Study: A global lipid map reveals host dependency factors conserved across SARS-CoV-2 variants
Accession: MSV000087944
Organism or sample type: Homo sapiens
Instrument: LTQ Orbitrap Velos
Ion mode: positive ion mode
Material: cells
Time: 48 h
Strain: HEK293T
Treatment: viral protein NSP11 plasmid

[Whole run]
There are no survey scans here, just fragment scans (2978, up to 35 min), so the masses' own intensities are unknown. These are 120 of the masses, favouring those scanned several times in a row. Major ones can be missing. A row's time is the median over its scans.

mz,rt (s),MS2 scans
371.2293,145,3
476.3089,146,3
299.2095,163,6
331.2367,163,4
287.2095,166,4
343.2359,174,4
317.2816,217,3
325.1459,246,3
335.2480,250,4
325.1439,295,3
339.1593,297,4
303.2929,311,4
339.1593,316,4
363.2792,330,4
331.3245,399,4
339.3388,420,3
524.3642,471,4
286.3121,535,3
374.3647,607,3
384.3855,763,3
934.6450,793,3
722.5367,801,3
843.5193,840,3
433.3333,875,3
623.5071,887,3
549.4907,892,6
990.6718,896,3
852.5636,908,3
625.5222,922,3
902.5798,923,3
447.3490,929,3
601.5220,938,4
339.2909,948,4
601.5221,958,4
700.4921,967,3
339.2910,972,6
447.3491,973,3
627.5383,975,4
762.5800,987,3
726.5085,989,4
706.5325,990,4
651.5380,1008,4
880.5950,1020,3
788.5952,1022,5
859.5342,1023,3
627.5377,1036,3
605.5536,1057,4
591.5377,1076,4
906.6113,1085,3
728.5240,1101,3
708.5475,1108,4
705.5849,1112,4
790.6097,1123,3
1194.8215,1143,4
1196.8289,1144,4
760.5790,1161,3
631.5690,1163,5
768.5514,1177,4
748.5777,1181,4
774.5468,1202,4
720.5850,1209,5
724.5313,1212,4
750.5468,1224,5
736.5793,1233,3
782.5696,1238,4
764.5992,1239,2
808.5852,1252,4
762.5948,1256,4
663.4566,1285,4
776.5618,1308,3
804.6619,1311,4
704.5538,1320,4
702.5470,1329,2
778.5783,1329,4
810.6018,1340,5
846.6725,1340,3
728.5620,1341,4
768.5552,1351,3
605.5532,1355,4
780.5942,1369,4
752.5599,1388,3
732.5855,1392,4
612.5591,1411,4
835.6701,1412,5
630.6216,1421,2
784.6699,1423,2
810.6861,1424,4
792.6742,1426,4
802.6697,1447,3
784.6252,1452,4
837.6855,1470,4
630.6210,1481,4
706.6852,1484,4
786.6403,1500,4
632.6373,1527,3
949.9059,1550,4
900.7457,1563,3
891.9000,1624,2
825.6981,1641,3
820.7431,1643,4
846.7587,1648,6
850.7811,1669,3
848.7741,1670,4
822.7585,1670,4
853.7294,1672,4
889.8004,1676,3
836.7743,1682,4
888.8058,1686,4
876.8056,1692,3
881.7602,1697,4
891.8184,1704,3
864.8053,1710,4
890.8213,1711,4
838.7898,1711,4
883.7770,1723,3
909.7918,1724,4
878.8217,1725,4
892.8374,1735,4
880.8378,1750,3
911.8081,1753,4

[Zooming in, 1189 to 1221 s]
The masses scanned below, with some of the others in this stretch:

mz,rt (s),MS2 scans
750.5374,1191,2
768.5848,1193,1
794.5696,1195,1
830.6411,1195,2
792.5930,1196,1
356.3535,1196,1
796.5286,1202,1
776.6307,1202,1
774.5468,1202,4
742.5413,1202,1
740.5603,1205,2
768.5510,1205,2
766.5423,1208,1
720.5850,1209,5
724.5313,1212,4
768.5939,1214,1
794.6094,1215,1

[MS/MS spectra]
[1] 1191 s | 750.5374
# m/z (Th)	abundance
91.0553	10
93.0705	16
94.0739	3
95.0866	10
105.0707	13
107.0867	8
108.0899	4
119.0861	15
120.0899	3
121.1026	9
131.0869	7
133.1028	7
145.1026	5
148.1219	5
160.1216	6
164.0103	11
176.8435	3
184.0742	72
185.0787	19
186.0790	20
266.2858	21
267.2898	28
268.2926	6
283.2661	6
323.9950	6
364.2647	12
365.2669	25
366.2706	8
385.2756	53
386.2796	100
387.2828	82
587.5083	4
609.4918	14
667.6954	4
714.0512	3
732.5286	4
Fragments with one fitting formula: 119.0861 C9H11+, 105.0707 C8H9+, 93.0705 C7H9+. No formula scored well. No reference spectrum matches.

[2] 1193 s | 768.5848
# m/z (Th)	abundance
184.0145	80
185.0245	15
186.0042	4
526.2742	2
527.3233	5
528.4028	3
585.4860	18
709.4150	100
Ion formula probably C44H81NO7P+. The selected precursor is its M+2 isotope peak.

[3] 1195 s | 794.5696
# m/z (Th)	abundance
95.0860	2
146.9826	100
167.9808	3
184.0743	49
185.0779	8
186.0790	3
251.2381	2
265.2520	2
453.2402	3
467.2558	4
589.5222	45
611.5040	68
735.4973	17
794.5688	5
Ion formula probably C43H82NNaO8P+. Estimated probability 0.67. Class: Glycerophospholipids.
Assigned peaks:
m/z 794.5688 C43H82NNaO8P+ (precursor)
m/z 735.4973 C40H73NaO8P+ (C3H9N lost)
m/z 589.5222 C38H69O4+
m/z 467.2558 C23H41NaO6P+
m/z 146.9826 C2H5NaO4P+

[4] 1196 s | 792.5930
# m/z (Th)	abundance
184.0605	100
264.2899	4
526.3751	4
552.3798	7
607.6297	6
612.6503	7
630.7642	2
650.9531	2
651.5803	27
Ion formula probably C46H83NO7P+. A better scan would help confirm this. Estimated probability 0.85.
Assigned peaks:
m/z 184.0605 C8H10NO4+

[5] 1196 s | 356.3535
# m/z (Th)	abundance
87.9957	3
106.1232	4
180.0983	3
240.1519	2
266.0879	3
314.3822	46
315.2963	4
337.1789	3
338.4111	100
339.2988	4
Ion formula probably C22H46NO2+. Much of the strong signal is not assigned to this ion.

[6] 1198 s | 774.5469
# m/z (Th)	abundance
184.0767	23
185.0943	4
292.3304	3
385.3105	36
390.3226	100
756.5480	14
Ion formula probably C45H77NO7P+.

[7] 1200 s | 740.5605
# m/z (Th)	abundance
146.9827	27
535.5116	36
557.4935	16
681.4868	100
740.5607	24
A weak lead: PC O-32:1, C40H80NO7P, [M+Na]+. Estimated probability 0.55.
Assigned peaks:
m/z 740.5607 C40H80NNaO7P+ (precursor)
m/z 681.4868 C37H71NaO7P+ (C3H9N lost)
m/z 557.4935 C35H66NaO3+
m/z 535.5116 C35H67O3+
m/z 146.9827 C2H5NaO4P+

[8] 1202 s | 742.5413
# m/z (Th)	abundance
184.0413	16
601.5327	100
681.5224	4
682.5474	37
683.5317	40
Ion formula probably C41H77NO8P+. A better scan would help confirm this.

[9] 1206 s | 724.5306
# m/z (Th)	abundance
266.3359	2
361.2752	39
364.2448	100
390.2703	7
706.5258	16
The ion is C41H75NO7P+. A better scan would help confirm this.

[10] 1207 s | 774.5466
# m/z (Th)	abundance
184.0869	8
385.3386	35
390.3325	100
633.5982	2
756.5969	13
The ion is C45H77NO7P+. A better scan would help confirm this.

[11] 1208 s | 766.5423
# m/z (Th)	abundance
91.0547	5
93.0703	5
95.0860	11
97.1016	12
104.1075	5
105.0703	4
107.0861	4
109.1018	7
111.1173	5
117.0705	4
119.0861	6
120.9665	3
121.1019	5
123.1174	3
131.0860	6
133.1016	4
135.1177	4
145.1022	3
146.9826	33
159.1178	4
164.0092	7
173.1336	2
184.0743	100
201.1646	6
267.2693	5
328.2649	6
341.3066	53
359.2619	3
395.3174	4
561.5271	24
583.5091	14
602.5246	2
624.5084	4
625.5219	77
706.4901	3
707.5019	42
The ion is C43H77NO8P+. Estimated probability 0.98.
Assigned peaks:
m/z 625.5219 C41H69O4+
m/z 561.5271 C37H69O3+
m/z 395.3174 C24H43O4+
m/z 341.3066 C21H41O3+
m/z 328.2649 C22H34NO+
m/z 267.2693 C18H35O+
m/z 201.1646 C15H21+
m/z 184.0743 C5H15NO4P+
m/z 159.1178 C12H15+
m/z 131.0860 C10H11+
m/z 121.1019 C9H13+
m/z 119.0861 C9H11+
m/z 117.0705 C9H9+
m/z 111.1173 C8H15+
m/z 109.1018 C8H13+
m/z 104.1075 C5H14NO+
m/z 97.1016 C7H13+
m/z 95.0860 C7H11+
m/z 93.0703 C7H9+
m/z 91.0547 C7H7+

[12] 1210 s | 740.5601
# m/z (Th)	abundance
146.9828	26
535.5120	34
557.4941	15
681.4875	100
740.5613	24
A weak lead: PC O-32:1, C40H80NO7P, [M+Na]+. Estimated probability 0.55.
Assigned peaks:
m/z 740.5613 C40H80NNaO7P+ (precursor)
m/z 681.4875 C37H71NaO7P+ (C3H9N lost)
m/z 557.4941 C35H66NaO3+
m/z 535.5120 C35H67O3+
m/z 146.9828 C2H5NaO4P+

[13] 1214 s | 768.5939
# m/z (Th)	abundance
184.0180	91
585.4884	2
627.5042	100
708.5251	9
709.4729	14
Ion formula probably C44H83NO7P+. Much of the strong signal is not assigned to this ion.

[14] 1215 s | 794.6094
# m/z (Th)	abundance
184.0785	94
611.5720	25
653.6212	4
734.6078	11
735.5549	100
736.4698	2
Ion formula probably C46H85NO7P+.

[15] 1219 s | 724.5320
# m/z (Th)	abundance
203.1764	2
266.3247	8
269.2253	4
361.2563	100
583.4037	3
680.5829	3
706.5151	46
Ion formula probably C41H75NO7P+. A better scan would help confirm this.

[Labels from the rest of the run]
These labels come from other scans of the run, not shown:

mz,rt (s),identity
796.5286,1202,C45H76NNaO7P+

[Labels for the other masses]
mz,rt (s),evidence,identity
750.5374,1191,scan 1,unknown
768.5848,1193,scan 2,perhaps an isotope peak of C44H81NO7P+
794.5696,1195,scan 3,tentatively C43H82NNaO8P+
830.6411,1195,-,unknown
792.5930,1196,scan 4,tentatively C46H83NO7P+
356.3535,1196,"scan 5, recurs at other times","tentatively C22H46NO2+ (the spectrum may be mixed) (perhaps background, or a peak's tail)"
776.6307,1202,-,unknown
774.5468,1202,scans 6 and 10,tentatively C45H77NO7P+
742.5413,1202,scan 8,tentatively C41H77NO8P+
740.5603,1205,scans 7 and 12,"tentatively PC O-32:1, C40H80NO7P [M+Na]+"
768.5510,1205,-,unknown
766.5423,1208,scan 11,C43H77NO8P+
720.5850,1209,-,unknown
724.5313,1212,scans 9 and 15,probably C41H75NO7P+
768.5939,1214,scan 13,tentatively C44H83NO7P+ (the spectrum may be mixed)
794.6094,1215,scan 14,tentatively C46H85NO7P+